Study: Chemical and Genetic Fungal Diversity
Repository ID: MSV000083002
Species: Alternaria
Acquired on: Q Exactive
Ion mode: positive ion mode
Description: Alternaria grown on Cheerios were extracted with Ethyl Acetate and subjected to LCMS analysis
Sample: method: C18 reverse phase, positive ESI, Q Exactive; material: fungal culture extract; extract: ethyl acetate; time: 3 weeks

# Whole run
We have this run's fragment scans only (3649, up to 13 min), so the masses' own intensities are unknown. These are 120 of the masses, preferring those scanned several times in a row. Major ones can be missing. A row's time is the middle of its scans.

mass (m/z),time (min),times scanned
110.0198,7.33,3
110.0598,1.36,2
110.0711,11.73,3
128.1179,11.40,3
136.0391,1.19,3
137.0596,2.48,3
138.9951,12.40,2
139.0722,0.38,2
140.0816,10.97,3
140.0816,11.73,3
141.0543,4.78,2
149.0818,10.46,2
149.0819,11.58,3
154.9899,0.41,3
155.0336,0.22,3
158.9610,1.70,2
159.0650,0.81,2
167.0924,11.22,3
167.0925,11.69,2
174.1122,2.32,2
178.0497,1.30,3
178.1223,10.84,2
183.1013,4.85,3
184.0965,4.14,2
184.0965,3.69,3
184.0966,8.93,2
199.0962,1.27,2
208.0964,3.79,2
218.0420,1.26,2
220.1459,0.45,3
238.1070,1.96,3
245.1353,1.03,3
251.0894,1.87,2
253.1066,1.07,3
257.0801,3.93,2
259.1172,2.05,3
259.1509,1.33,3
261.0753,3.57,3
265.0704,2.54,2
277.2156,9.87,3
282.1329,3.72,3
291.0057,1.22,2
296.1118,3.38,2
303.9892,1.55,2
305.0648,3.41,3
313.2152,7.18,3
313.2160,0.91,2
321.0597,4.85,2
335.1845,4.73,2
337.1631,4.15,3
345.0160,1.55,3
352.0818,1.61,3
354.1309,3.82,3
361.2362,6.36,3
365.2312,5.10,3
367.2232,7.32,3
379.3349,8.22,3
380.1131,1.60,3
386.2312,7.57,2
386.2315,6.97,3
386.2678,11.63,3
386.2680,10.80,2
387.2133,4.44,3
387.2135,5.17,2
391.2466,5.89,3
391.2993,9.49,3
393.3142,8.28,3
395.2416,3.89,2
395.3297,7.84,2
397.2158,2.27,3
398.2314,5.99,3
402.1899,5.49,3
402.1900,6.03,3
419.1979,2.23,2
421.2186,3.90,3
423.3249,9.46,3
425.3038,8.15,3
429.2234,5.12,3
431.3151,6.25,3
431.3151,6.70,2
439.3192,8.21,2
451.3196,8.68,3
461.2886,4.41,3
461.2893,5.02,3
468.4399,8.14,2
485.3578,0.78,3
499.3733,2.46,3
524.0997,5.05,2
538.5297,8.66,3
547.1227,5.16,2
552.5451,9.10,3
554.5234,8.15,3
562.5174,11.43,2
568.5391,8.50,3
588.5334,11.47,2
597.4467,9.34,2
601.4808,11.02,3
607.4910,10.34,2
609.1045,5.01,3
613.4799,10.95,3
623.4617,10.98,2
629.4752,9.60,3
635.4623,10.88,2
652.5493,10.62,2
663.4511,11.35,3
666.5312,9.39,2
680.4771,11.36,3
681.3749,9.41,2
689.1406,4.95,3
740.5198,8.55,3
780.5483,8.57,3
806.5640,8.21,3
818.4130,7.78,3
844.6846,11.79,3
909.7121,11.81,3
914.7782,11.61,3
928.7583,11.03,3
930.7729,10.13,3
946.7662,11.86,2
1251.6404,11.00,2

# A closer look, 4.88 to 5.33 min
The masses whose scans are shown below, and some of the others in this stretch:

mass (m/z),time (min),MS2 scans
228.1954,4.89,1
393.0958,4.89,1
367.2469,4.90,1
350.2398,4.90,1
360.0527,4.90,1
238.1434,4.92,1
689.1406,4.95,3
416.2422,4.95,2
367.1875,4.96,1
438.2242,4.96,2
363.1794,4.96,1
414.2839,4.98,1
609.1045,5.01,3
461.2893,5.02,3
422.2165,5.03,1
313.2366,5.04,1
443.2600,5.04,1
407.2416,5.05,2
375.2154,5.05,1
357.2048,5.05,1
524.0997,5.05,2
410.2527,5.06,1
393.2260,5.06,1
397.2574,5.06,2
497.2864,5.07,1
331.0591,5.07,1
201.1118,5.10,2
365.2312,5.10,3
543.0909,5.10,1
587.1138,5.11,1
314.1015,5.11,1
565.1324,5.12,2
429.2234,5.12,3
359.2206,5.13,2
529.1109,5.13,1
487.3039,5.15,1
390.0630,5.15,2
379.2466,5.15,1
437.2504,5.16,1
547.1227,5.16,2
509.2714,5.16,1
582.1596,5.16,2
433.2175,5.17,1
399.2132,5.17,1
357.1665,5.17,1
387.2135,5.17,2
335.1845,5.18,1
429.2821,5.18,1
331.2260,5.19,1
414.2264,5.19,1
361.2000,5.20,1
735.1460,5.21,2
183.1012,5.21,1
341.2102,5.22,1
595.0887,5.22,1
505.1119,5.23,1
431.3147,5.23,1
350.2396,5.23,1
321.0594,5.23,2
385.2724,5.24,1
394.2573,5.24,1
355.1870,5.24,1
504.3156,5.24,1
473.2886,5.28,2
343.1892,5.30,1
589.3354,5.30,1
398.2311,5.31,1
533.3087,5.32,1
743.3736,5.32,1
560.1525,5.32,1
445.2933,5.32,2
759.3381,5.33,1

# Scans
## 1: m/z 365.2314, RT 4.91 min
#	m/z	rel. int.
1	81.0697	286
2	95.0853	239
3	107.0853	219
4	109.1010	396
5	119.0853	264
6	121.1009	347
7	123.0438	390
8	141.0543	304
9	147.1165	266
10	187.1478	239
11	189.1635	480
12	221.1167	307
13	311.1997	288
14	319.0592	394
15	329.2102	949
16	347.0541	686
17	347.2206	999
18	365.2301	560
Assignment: Likely formula C21H32O5 ([M+H]+, ion C21H33O5+). Confidence 0.92.
Annotated peaks:
  365.2301 = precursor
  347.2206 = C21H31O4+ (loss of H2O)
  329.2102 = C21H29O3+ (loss of 2 H2O)
  311.1997 = C21H27O2+ (loss of 3 H2O)
  221.1167 = C13H17O3+
  189.1635 = C14H21+
  187.1478 = C14H19+
  147.1165 = C11H15+
  141.0543 = C7H9O3+
  123.0438 = C7H7O2+
  119.0853 = C9H11+
  109.1010 = C8H13+
  107.0853 = C8H11+
  95.0853 = C7H11+
  81.0697 = C6H9+

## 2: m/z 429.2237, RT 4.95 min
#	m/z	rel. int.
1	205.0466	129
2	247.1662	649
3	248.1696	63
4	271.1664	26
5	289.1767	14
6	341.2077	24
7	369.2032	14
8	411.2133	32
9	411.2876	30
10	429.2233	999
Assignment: Likely formula C23H34O6 ([M+Na]+, ion C23H34NaO6+). Confidence 0.71.
Annotated peaks:
  429.2233 = precursor
  411.2133 = C23H32NaO5+ (loss of H2O)
  271.1664 = C16H24NaO2+
  247.1662 = C14H24NaO2+
  205.0466 = C9H10NaO4+

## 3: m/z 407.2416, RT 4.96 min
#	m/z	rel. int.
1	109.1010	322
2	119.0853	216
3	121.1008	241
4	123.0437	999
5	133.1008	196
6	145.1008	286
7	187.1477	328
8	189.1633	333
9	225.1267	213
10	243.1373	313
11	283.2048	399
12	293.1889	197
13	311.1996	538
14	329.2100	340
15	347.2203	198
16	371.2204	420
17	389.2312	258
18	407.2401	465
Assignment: Elutes with scan 2, and together they fit one molecule, C23H34O6, as [M+Na]+ there and [M+H]+ here. So this ion is probably C23H35O6+.
Annotated peaks:
  407.2401 = precursor
  389.2312 = C23H33O5+ (loss of H2O)
  371.2204 = C23H31O4+ (loss of 2 H2O)
  347.2203 = C21H31O4+ (loss of C2H4O2)
  329.2100 = C21H29O3+ (loss of C2H6O3)
  311.1996 = C21H27O2+
  293.1889 = C21H25O+
  283.2048 = C20H27O+
  243.1373 = C16H19O2+
  189.1633 = C14H21+
  187.1477 = C14H19+
  145.1008 = C11H13+
  133.1008 = C10H13+
  123.0437 = C7H7O2+
  119.0853 = C9H11+
  109.1010 = C8H13+

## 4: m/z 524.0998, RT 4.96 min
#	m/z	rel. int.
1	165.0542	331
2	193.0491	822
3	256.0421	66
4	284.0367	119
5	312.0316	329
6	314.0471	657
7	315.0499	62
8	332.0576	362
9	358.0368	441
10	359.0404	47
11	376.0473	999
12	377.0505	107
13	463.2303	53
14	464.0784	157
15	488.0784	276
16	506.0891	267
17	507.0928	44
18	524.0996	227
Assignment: Mass differences fit H2O to 506.0891, 2 H2O to 488.0784, C2H4O2 to 464.0784. Formula candidates: C20H23NNaO14+ 0.62; C26H22NO9S+ 0.38. The first would be C20H23NO14 as [M+Na]+. Assuming C20H23NNaO14+: assigned ions: 506.0891 C20H21NNaO13+, 464.0784 C18H19NNaO12+, 376.0473 C11H15NNaO12+, 358.0368 C11H13NNaO11+, 332.0576 C10H15NNaO10+, 314.0471 C10H13NNaO9+, 312.0316 C10H11NNaO9+, 284.0367 C9H11NNaO8+, 256.0421 C8H11NNaO7+, 193.0491 C10H9O4+, 165.0542 C9H9O3+. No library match.

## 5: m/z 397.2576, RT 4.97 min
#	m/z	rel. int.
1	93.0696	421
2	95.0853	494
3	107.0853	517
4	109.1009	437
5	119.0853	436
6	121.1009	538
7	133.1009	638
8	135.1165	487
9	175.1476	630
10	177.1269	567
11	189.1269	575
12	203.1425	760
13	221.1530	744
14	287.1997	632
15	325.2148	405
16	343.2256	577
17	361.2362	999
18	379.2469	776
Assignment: The ion is C22H37O6+. Confidence 0.95.
Annotated peaks:
  379.2469 = C22H35O5+ (loss of H2O)
  361.2362 = C22H33O4+ (loss of 2 H2O)
  343.2256 = C22H31O3+ (loss of 3 H2O)
  325.2148 = C22H29O2+
  287.1997 = C19H27O2+
  221.1530 = C14H21O2+
  203.1425 = C14H19O+
  189.1269 = C13H17O+
  177.1269 = C12H17O+
  175.1476 = C13H19+
  135.1165 = C10H15+
  133.1009 = C10H13+
  119.0853 = C9H11+
  109.1009 = C8H13+
  107.0853 = C8H11+
  95.0853 = C7H11+
  93.0696 = C7H9+

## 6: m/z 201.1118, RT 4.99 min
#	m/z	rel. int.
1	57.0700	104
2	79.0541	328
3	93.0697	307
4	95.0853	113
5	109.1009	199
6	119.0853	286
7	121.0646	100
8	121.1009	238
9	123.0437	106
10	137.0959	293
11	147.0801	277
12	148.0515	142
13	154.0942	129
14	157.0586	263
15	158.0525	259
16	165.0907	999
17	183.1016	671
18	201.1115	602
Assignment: The ion is C10H17O4+. Confidence 1.00.
Annotated peaks:
  201.1115 = precursor
  183.1016 = C10H15O3+ (loss of H2O)
  165.0907 = C10H13O2+ (loss of 2 H2O)
  147.0801 = C10H11O+ (loss of 3 H2O)
  137.0959 = C9H13O+ (loss of CH2O2 + H2O)
  123.0437 = C7H7O2+
  121.0646 = C8H9O+
  119.0853 = C9H11+
  109.1009 = C8H13+ (loss of C2H4O4)
  95.0853 = C7H11+
  93.0697 = C7H9+
  79.0541 = C6H7+
  57.0700 = C4H9+

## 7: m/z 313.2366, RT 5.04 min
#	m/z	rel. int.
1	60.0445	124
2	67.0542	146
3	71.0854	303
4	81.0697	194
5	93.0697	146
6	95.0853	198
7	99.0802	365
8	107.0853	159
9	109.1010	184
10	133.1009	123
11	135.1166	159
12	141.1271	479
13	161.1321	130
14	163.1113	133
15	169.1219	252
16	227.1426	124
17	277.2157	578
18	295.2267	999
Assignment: The ion is C18H33O4+. Confidence 1.00.
Annotated peaks:
  295.2267 = C18H31O3+ (loss of H2O)
  277.2157 = C18H29O2+ (loss of 2 H2O)
  169.1219 = C10H17O2+
  163.1113 = C11H15O+
  161.1321 = C12H17+
  141.1271 = C9H17O+
  135.1166 = C10H15+
  133.1009 = C10H13+
  109.1010 = C8H13+
  107.0853 = C8H11+
  99.0802 = C6H11O+
  95.0853 = C7H11+
  93.0697 = C7H9+
  81.0697 = C6H9+
  71.0854 = C5H11+
  67.0542 = C5H7+

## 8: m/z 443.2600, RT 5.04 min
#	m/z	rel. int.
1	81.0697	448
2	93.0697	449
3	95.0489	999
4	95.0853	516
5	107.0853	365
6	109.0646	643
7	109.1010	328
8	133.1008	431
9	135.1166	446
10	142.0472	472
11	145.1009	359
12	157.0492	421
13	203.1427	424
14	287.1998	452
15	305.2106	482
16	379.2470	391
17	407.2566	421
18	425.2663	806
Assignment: Low-mass fragments fit 157.0492 C7H9O4+, 145.1009 C11H13+, 135.1166 C10H15+, 133.1008 C10H13+, 109.1010 C8H13+, 109.0646 C7H9O+, 107.0853 C8H11+, 95.0853 C7H11+, 95.0489 C6H7O+, 93.0697 C7H9+, 81.0697 C6H9+. No confident formula. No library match.

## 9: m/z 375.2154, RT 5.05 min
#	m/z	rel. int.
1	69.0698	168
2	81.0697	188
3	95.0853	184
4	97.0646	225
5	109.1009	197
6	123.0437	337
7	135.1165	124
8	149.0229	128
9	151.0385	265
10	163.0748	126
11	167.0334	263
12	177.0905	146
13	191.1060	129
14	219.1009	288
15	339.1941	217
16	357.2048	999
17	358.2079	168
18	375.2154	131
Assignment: The ion is C22H31O5+. Confidence 1.00.
Annotated peaks:
  375.2154 = precursor
  357.2048 = C22H29O4+ (loss of H2O)
  339.1941 = C22H27O3+ (loss of 2 H2O)
  219.1009 = C13H15O3+
  191.1060 = C12H15O2+
  177.0905 = C11H13O2+
  167.0334 = C8H7O4+
  163.0748 = C10H11O2+
  151.0385 = C8H7O3+
  149.0229 = C8H5O3+
  135.1165 = C10H15+
  123.0437 = C7H7O2+
  109.1009 = C8H13+
  97.0646 = C6H9O+
  95.0853 = C7H11+
  81.0697 = C6H9+
  69.0698 = C5H9+

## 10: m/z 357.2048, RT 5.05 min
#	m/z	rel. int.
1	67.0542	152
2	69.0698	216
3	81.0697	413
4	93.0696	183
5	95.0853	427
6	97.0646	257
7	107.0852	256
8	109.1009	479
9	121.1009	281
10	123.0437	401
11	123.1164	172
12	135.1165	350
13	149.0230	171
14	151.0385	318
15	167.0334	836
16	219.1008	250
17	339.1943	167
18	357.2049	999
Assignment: The ion is C22H29O4+. Confidence 1.00.
Annotated peaks:
  357.2049 = precursor
  339.1943 = C22H27O3+ (loss of H2O)
  219.1008 = C13H15O3+
  167.0334 = C8H7O4+
  151.0385 = C8H7O3+
  149.0230 = C8H5O3+
  135.1165 = C10H15+
  123.1164 = C9H15+
  123.0437 = C7H7O2+
  109.1009 = C8H13+
  107.0852 = C8H11+
  97.0646 = C6H9O+
  95.0853 = C7H11+
  93.0696 = C7H9+
  81.0697 = C6H9+
  69.0698 = C5H9+
  67.0542 = C5H7+

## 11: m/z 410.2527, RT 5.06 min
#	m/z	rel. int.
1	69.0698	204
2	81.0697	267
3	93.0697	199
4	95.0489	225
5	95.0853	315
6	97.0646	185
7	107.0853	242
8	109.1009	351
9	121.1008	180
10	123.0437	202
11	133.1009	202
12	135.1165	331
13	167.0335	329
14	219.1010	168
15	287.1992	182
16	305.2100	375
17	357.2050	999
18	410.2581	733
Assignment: Likely formula C22H32O6 ([M+NH4]+, ion C22H36NO6+). Confidence 0.95. Class: Prenol lipids.
Annotated peaks:
  357.2050 = C22H29O4+ (loss of 2 H2O + NH3)
  305.2100 = C19H29O3+
  287.1992 = C19H27O2+
  219.1010 = C13H15O3+
  167.0335 = C8H7O4+
  135.1165 = C10H15+
  133.1009 = C10H13+
  123.0437 = C7H7O2+
  109.1009 = C8H13+
  107.0853 = C8H11+
  97.0646 = C6H9O+
  95.0853 = C7H11+
  95.0489 = C6H7O+
  93.0697 = C7H9+
  81.0697 = C6H9+
  69.0698 = C5H9+

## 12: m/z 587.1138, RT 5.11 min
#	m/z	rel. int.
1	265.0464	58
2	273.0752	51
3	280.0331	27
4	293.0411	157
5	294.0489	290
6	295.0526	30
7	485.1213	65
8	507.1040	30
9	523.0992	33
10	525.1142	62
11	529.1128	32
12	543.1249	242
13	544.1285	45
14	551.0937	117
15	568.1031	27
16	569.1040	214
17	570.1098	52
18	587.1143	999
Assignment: Likely formula C29H24O12 ([M+Na]+, ion C29H24NaO12+). Confidence 0.92.
Annotated peaks:
  587.1143 = precursor
  569.1040 = C29H22NaO11+ (loss of H2O)
  543.1249 = C28H24NaO10+ (loss of CO2)
  529.1128 = C29H21O10+
  525.1142 = C28H22NaO9+ (loss of CH2O3)
  523.0992 = C28H20NaO9+ (loss of CH2O2 + H2O)
  507.1040 = C28H20NaO8+ (loss of CH4O4)
  294.0489 = C15H11NaO5+•
  293.0411 = C15H10NaO5+
  273.0752 = C15H13O5+
  265.0464 = C14H10NaO4+

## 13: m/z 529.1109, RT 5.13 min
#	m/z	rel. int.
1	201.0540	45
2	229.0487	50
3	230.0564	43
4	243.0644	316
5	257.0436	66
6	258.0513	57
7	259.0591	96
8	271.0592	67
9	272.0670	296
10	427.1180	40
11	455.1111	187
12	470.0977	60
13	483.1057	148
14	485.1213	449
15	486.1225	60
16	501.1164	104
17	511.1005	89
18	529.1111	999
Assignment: The ion is C29H21O10+. Confidence 1.00.
Annotated peaks:
  529.1111 = precursor
  511.1005 = C29H19O9+ (loss of H2O)
  501.1164 = C28H21O9+ (loss of CO)
  485.1213 = C28H21O8+ (loss of CO2)
  483.1057 = C28H19O8+ (loss of CH2O2)
  470.0977 = C27H18O8+•
  455.1111 = C27H19O7+ (loss of C2H2O3)
  427.1180 = C26H19O6+
  272.0670 = C15H12O5+•
  271.0592 = C15H11O5+
  259.0591 = C14H11O5+
  258.0513 = C14H10O5+•
  257.0436 = C14H9O5+
  243.0644 = C14H11O4+
  229.0487 = C13H9O4+
  201.0540 = C12H9O3+

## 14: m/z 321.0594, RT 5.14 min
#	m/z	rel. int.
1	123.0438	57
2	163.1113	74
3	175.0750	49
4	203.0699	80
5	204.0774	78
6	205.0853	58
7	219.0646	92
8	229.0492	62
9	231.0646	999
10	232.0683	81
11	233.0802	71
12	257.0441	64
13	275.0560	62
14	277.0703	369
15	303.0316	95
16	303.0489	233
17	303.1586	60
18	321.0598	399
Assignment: The ion is C15H13O8+. Confidence 1.00.
Annotated peaks:
  321.0598 = precursor
  303.0489 = C15H11O7+ (loss of H2O)
  277.0703 = C14H13O6+ (loss of CO2)
  257.0441 = C14H9O5+ (loss of CH2O2 + H2O)
  233.0802 = C13H13O4+ (loss of C2O4)
  231.0646 = C13H11O4+ (loss of C2H2O4)
  229.0492 = C13H9O4+ (loss of C2H4O4)
  219.0646 = C12H11O4+
  205.0853 = C12H13O3+
  203.0699 = C12H11O3+
  175.0750 = C11H11O2+
  123.0438 = C7H7O2+

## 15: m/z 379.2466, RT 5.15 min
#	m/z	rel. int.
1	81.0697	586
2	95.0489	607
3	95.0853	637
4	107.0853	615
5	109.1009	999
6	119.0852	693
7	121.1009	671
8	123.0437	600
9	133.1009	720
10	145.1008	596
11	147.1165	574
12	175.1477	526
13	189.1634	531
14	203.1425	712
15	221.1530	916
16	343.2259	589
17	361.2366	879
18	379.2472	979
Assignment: The ion is C22H35O5+. Confidence 1.00.
Annotated peaks:
  379.2472 = precursor
  361.2366 = C22H33O4+ (loss of H2O)
  343.2259 = C22H31O3+ (loss of 2 H2O)
  221.1530 = C14H21O2+
  203.1425 = C14H19O+
  189.1634 = C14H21+
  175.1477 = C13H19+
  147.1165 = C11H15+
  145.1008 = C11H13+
  133.1009 = C10H13+
  123.0437 = C7H7O2+
  119.0852 = C9H11+
  109.1009 = C8H13+
  107.0853 = C8H11+
  95.0853 = C7H11+
  95.0489 = C6H7O+
  81.0697 = C6H9+

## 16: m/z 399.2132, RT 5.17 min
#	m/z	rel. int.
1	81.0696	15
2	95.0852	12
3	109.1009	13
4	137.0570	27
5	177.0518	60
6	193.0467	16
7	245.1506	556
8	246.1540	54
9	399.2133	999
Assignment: Likely formula C22H32O5 ([M+Na]+, ion C22H32NaO5+). Confidence 0.96. Class: Prenol lipids.
Annotated peaks:
  399.2133 = precursor
  245.1506 = C14H22NaO2+
  177.0518 = C8H10NaO3+
  137.0570 = C6H10NaO2+

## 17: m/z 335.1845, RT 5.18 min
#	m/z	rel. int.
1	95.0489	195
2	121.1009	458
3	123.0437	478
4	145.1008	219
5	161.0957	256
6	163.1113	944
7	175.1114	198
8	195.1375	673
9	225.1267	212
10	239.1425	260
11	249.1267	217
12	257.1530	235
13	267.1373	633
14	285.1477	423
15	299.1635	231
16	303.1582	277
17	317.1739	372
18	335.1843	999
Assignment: The ion is C19H27O5+. Confidence 1.00.
Annotated peaks:
  335.1843 = precursor
  317.1739 = C19H25O4+ (loss of H2O)
  303.1582 = C18H23O4+ (loss of CH4O)
  299.1635 = C19H23O3+ (loss of 2 H2O)
  285.1477 = C18H21O3+
  267.1373 = C18H19O2+
  257.1530 = C17H21O2+ (loss of C2H6O3)
  249.1267 = C18H17O+
  239.1425 = C17H19O+
  225.1267 = C16H17O+
  195.1375 = C12H19O2+
  175.1114 = C12H15O+
  163.1113 = C11H15O+
  161.0957 = C11H13O+
  145.1008 = C11H13+
  123.0437 = C7H7O2+
  95.0489 = C6H7O+

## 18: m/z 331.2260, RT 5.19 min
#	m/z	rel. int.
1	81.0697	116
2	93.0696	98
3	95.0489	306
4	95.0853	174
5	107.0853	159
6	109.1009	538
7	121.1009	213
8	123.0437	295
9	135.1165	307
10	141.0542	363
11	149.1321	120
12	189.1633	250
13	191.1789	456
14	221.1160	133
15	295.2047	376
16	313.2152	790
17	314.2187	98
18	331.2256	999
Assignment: The ion is C21H31O3+. Confidence 1.00. Class: Prenol lipids.
Annotated peaks:
  331.2256 = precursor
  313.2152 = C21H29O2+ (loss of H2O)
  295.2047 = C21H27O+ (loss of 2 H2O)
  221.1160 = C13H17O3+
  191.1789 = C14H23+
  189.1633 = C14H21+
  149.1321 = C11H17+
  141.0542 = C7H9O3+
  135.1165 = C10H15+
  123.0437 = C7H7O2+
  109.1009 = C8H13+
  107.0853 = C8H11+
  95.0853 = C7H11+
  95.0489 = C6H7O+
  93.0696 = C7H9+
  81.0697 = C6H9+

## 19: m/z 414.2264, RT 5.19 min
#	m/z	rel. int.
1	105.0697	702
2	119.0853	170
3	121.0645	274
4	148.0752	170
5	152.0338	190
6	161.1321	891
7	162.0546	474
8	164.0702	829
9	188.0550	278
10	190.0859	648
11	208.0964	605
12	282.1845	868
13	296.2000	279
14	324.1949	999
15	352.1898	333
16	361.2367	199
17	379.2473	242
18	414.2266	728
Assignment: The ion is C24H32NO5+. Confidence 0.99.
Annotated peaks:
  414.2266 = precursor
  352.1898 = C22H26NO3+ (loss of C2H6O2)
  324.1949 = C21H26NO2+ (loss of C3H6O3)
  296.2000 = C20H26NO+
  282.1845 = C19H24NO+
  208.0964 = C11H14NO3+
  190.0859 = C11H12NO2+
  188.0550 = C7H10NO5+
  164.0702 = C9H10NO2+
  162.0546 = C9H8NO2+
  161.1321 = C12H17+
  152.0338 = C7H6NO3+
  148.0752 = C9H10NO+
  121.0645 = C8H9O+
  119.0853 = C9H11+
  105.0697 = C8H9+

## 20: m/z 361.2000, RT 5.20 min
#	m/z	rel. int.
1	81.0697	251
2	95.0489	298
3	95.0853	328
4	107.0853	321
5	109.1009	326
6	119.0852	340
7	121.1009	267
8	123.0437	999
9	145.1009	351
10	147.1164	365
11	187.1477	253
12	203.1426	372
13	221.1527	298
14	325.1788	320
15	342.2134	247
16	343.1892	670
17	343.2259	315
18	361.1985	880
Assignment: The ion is C21H29O5+. Confidence 1.00. Class: Prenol lipids.
Annotated peaks:
  361.1985 = precursor
  343.1892 = C21H27O4+ (loss of H2O)
  325.1788 = C21H25O3+ (loss of 2 H2O)
  221.1527 = C14H21O2+
  203.1426 = C14H19O+
  187.1477 = C14H19+
  147.1164 = C11H15+
  145.1009 = C11H13+
  123.0437 = C7H7O2+
  119.0852 = C9H11+
  109.1009 = C8H13+
  107.0853 = C8H11+
  95.0853 = C7H11+
  95.0489 = C6H7O+
  81.0697 = C6H9+

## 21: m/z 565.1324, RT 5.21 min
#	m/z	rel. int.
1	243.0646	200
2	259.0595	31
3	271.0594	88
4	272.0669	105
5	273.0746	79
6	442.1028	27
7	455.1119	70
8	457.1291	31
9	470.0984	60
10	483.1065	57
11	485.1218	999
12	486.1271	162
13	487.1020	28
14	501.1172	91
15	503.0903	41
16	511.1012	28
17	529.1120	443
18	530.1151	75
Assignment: Elutes with scan 12, and the two masses fit one molecule, C29H24O12, as [M+Na]+ there and [M+H]+ here. So this ion is probably C29H25O12+.
Structure candidates for C29H24O12 [M+H]+, most likely first:
  COc1cc(O)c(C(=O)O)c(-c2c(C)cc(O)c(O)c2-c2c(O)c(O)cc(C)c2-c2cc(O)cc(O)c2C(=O)O)c1 (in silico): 13%
  not listed: 87%
Annotated peaks:
  529.1120 = C29H21O10+ (loss of 2 H2O)
  501.1172 = C28H21O9+ (loss of CH2O2 + H2O)
  485.1218 = C28H21O8+ (loss of CH4O4)
  483.1065 = C28H19O8+
  455.1119 = C27H19O7+
  273.0746 = C15H13O5+
  272.0669 = C15H12O5+•
  271.0594 = C15H11O5+
  243.0646 = C14H11O4+

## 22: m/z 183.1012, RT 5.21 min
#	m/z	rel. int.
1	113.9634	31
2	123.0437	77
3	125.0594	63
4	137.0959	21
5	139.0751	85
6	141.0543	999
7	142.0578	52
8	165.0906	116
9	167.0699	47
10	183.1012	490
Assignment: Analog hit: 2-Methyl-5-(prop-1-en-2-yl)cyclohex-3-enone | C=C(C)C1C=CC(C)C(=O)C1 | [M+H]+ | delta +31.9898 | +O2. Formula C10H14O3, [M+H]+. Probably two more oxygens; the site is not known. Treat the relationship as a lead only.
Annotated peaks:
  183.1012 = precursor
  165.0906 = C10H13O2+ (loss of H2O)
  141.0543 = C7H9O3+ (loss of C3H6)
  139.0751 = C8H11O2+ (loss of C2H4O)
  125.0594 = C7H9O2+ (loss of C3H6O)
  123.0437 = C7H7O2+ (loss of C3H8O)

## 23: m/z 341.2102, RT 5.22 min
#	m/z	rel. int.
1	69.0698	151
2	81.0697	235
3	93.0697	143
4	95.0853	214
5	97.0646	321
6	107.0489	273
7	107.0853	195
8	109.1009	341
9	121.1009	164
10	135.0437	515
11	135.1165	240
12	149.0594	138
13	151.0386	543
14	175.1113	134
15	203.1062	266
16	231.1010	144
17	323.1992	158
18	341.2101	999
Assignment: The ion is C22H29O3+. Confidence 1.00.
Annotated peaks:
  341.2101 = precursor
  323.1992 = C22H27O2+ (loss of H2O)
  231.1010 = C14H15O3+
  203.1062 = C13H15O2+
  175.1113 = C12H15O+
  151.0386 = C8H7O3+
  149.0594 = C9H9O2+
  135.1165 = C10H15+
  135.0437 = C8H7O2+
  109.1009 = C8H13+
  107.0853 = C8H11+
  107.0489 = C7H7O+
  97.0646 = C6H9O+
  95.0853 = C7H11+
  93.0697 = C7H9+
  81.0697 = C6H9+
  69.0698 = C5H9+

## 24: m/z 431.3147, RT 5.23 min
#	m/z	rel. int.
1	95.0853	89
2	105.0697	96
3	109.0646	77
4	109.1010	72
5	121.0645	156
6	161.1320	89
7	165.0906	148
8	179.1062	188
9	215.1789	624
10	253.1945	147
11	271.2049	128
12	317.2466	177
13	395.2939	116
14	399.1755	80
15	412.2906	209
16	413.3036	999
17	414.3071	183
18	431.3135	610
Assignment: The ion is C27H43O4+. Confidence 1.00.
Annotated peaks:
  431.3135 = precursor
  413.3036 = C27H41O3+ (loss of H2O)
  395.2939 = C27H39O2+ (loss of 2 H2O)
  317.2466 = C21H33O2+
  271.2049 = C19H27O+
  253.1945 = C19H25+
  215.1789 = C16H23+
  179.1062 = C11H15O2+
  165.0906 = C10H13O2+
  161.1320 = C12H17+
  121.0645 = C8H9O+
  109.1010 = C8H13+
  109.0646 = C7H9O+
  105.0697 = C8H9+
  95.0853 = C7H11+

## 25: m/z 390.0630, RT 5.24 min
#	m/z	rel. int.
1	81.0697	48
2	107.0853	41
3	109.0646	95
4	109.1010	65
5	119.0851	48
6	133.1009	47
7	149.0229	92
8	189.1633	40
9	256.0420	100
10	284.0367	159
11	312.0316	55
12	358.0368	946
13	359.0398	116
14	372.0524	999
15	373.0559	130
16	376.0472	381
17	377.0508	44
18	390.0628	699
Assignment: Likely formula C18H15NO7S ([M+H]+, ion C18H16NO7S+). Confidence 0.78.
Annotated peaks:
  390.0628 = precursor
  376.0472 = C17H14NO7S+ (loss of CH2)
  372.0524 = C18H14NO6S+ (loss of H2O)
  358.0368 = C17H12NO6S+ (loss of CH4O)
  312.0316 = C16H10NO4S+ (loss of C2H6O3)
  284.0367 = C15H10NO3S+
  256.0420 = C14H10NO2S+
  149.0229 = C8H5O3+
  119.0851 = C9H11+
  109.0646 = C7H9O+
  107.0853 = C8H11+
  81.0697 = C6H9+

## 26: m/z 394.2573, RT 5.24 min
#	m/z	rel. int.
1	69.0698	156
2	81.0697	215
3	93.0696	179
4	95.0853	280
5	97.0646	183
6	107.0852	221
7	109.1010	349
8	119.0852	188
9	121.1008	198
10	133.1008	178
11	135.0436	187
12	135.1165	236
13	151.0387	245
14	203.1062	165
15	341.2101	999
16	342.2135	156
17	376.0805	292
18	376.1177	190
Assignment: Appears at about the same time as scan 16, and together they fit one molecule, C22H32O5, as [M+Na]+ there and [M+NH4]+ here. So this ion is probably C22H36NO5+.
Annotated peaks:
  341.2101 = C22H29O3+ (loss of 2 H2O + NH3)
  203.1062 = C13H15O2+
  151.0387 = C8H7O3+
  135.1165 = C10H15+
  135.0436 = C8H7O2+
  133.1008 = C10H13+
  119.0852 = C9H11+
  109.1010 = C8H13+
  107.0852 = C8H11+
  97.0646 = C6H9O+
  95.0853 = C7H11+
  93.0696 = C7H9+
  81.0697 = C6H9+
  69.0698 = C5H9+

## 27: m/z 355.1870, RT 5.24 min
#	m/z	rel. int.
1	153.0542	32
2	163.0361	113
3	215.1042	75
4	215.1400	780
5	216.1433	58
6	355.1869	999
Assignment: Likely formula C20H28O4 ([M+Na]+, ion C20H28NaO4+). Confidence 0.97.
Annotated peaks:
  355.1869 = precursor
  215.1400 = C13H20NaO+
  215.1042 = C12H16NaO2+
  163.0361 = C7H8NaO3+
  153.0542 = C8H9O3+

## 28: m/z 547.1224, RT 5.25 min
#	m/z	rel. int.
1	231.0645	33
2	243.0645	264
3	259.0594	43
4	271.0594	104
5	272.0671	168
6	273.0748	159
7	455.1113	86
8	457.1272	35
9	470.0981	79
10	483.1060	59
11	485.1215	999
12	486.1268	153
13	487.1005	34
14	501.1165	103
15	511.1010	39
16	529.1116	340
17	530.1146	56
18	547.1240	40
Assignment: Best ion formula, uncertain: C29H23O11+. Confidence 0.81.
Annotated peaks:
  547.1240 = precursor
  529.1116 = C29H21O10+ (loss of H2O)
  501.1165 = C28H21O9+ (loss of CH2O2)
  485.1215 = C28H21O8+ (loss of CH2O3)
  483.1060 = C28H19O8+ (loss of CH2O2 + H2O)
  455.1113 = C27H19O7+ (loss of C2H4O4)
  273.0748 = C15H13O5+
  272.0671 = C15H12O5+•
  271.0594 = C15H11O5+
  259.0594 = C14H11O5+
  243.0645 = C14H11O4+

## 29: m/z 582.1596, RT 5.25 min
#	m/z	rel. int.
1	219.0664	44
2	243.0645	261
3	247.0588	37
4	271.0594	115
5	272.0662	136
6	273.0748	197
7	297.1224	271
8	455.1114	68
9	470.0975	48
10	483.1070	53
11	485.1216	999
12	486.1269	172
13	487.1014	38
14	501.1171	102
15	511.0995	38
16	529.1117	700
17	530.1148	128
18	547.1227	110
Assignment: Comes out with scan 12, and together they fit one molecule, C29H24O12, as [M+Na]+ there and [M+NH4]+ here. The ion is then C29H28NO12+.
Annotated peaks:
  547.1227 = C29H23O11+ (loss of H2O + NH3)
  529.1117 = C29H21O10+ (loss of 2 H2O + NH3)
  501.1171 = C28H21O9+
  485.1216 = C28H21O8+
  483.1070 = C28H19O8+
  455.1114 = C27H19O7+
  273.0748 = C15H13O5+
  271.0594 = C15H11O5+
  243.0645 = C14H11O4+

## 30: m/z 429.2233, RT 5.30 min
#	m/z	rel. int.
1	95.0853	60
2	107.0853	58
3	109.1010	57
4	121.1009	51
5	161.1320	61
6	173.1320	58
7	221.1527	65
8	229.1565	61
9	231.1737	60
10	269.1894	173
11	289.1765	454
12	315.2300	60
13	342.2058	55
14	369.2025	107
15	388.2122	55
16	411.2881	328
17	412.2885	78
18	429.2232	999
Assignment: Likely formula C23H34O6 ([M+Na]+, ion C23H34NaO6+). Confidence 0.93.
Annotated peaks:
  429.2232 = precursor
  369.2025 = C21H30NaO4+ (loss of C2H4O2)
  289.1765 = C16H26NaO3+
  269.1894 = C19H25O+
  231.1737 = C16H23O+
  229.1565 = C14H22NaO+
  221.1527 = C14H21O2+
  173.1320 = C13H17+
  161.1320 = C12H17+
  109.1010 = C8H13+
  107.0853 = C8H11+
  95.0853 = C7H11+

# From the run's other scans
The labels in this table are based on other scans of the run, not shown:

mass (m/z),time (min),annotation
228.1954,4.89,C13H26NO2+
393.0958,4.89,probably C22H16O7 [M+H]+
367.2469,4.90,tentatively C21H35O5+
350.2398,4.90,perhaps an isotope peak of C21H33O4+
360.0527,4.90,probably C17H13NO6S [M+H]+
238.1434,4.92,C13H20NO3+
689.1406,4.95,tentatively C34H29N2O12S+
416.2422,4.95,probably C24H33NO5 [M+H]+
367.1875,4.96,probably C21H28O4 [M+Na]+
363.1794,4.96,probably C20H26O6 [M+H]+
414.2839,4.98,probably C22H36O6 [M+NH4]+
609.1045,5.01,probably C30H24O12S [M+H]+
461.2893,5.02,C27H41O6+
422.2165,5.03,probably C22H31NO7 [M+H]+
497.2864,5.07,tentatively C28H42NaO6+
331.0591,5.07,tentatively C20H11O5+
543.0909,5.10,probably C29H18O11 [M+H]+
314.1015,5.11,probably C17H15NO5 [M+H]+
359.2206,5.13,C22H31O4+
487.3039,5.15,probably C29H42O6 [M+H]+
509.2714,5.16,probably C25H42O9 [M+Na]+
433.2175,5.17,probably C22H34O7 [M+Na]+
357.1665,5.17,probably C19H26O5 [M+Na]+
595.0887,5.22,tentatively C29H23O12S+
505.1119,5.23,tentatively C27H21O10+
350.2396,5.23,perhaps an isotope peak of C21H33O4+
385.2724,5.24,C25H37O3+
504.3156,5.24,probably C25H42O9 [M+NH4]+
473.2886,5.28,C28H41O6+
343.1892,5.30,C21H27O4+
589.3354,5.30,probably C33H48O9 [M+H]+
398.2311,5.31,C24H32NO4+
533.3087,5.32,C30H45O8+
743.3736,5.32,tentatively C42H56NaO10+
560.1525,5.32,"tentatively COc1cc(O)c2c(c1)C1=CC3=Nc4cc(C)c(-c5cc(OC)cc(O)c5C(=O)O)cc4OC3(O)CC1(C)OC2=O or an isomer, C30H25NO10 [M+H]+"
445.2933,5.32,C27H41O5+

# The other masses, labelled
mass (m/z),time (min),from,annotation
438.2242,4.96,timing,probably [M+Na]+ of the molecule that gives 416.2422 (C24H33NO5)
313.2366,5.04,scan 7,C18H33O4+
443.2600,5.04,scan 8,no label
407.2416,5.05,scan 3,probably C23H34O6 [M+H]+
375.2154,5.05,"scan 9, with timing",probably [M+H-H2O]+ of the molecule that gives 410.2527 (C22H32O6)
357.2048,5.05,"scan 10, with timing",probably [M+H-2H2O]+ of the molecule that gives 410.2527 (C22H32O6)
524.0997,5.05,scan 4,no label
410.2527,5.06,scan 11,probably C22H32O6 [M+NH4]+
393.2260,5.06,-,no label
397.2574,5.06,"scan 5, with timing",probably [M+H]+ of the molecule that gives 414.2839 (C22H36O6)
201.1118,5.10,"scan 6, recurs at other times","C10H17O4+ (perhaps background, or a peak's tail)"
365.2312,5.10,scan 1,probably C21H32O5 [M+H]+
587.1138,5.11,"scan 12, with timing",probably [M+Na]+ of the molecule that gives 565.1324 (C29H24O12)
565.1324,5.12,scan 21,probably C29H24O12 [M+H]+
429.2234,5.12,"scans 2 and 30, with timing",probably [M+Na]+ of the molecule that gives 407.2416 (C23H34O6)
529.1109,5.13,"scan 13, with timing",probably [M+H-2H2O]+ of the molecule that gives 565.1324 (C29H24O12)
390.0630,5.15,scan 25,probably C18H15NO7S [M+H]+
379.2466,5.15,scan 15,C22H35O5+
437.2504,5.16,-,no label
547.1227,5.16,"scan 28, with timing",probably [M+H-H2O]+ of the molecule that gives 565.1324 (C29H24O12)
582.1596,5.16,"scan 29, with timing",probably [M+NH4]+ of the molecule that gives 565.1324 (C29H24O12)
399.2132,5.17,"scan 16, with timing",probably [M+Na]+ of the molecule that gives 394.2573 (C22H32O5)
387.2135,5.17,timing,probably [M+Na]+ of the molecule that gives 365.2312 (C21H32O5)
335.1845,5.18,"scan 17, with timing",probably [M+H]+ of the molecule that gives 357.1665 (C19H26O5)
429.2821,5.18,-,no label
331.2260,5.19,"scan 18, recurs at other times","C21H31O3+ (perhaps background, or a peak's tail)"
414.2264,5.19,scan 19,C24H32NO5+
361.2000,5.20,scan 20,C21H29O5+
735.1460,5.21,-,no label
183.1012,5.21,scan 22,probably C10H14O3 [M+H]+
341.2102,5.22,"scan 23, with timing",probably [M+H-2H2O]+ of the molecule that gives 394.2573 (C22H32O5)
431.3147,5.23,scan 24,C27H43O4+
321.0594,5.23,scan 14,C15H13O8+
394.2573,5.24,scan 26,probably C22H32O5 [M+NH4]+
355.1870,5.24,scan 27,probably C20H28O4 [M+Na]+
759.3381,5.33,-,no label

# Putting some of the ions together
- At 4.95 min, 2 masses probably come from one molecule, C24H33NO5: 416.2422 [M+H]+ and 438.2242 [M+Na]+.
- At 4.98 min, 2 masses probably come from one molecule, C22H36O6: 414.2839 [M+NH4]+ and 397.2574 [M+H]+.
- At 5.05 min, 2 masses probably come from one molecule, C23H34O6: 407.2416 [M+H]+ and 429.2234 [M+Na]+.
- At 5.06 min, 3 masses probably come from one molecule, C22H32O6: 410.2527 [M+NH4]+, 375.2154 [M+H-H2O]+ and 357.2048 [M+H-2H2O]+.
- At 5.10 min, 2 masses probably come from one molecule, C21H32O5: 365.2312 [M+H]+ and 387.2135 [M+Na]+.
- At 5.12 min, 5 masses probably come from one molecule, C29H24O12: 565.1324 [M+H]+, 587.1138 [M+Na]+, 582.1596 [M+NH4]+, 547.1227 [M+H-H2O]+ and 529.1109 [M+H-2H2O]+.
- At 5.17 min, 2 masses probably come from one molecule, C19H26O5: 357.1665 [M+Na]+ and 335.1845 [M+H]+.
- At 5.24 min, 3 masses probably come from one molecule, C22H32O5: 394.2573 [M+NH4]+, 399.2132 [M+Na]+ and 341.2102 [M+H-2H2O]+.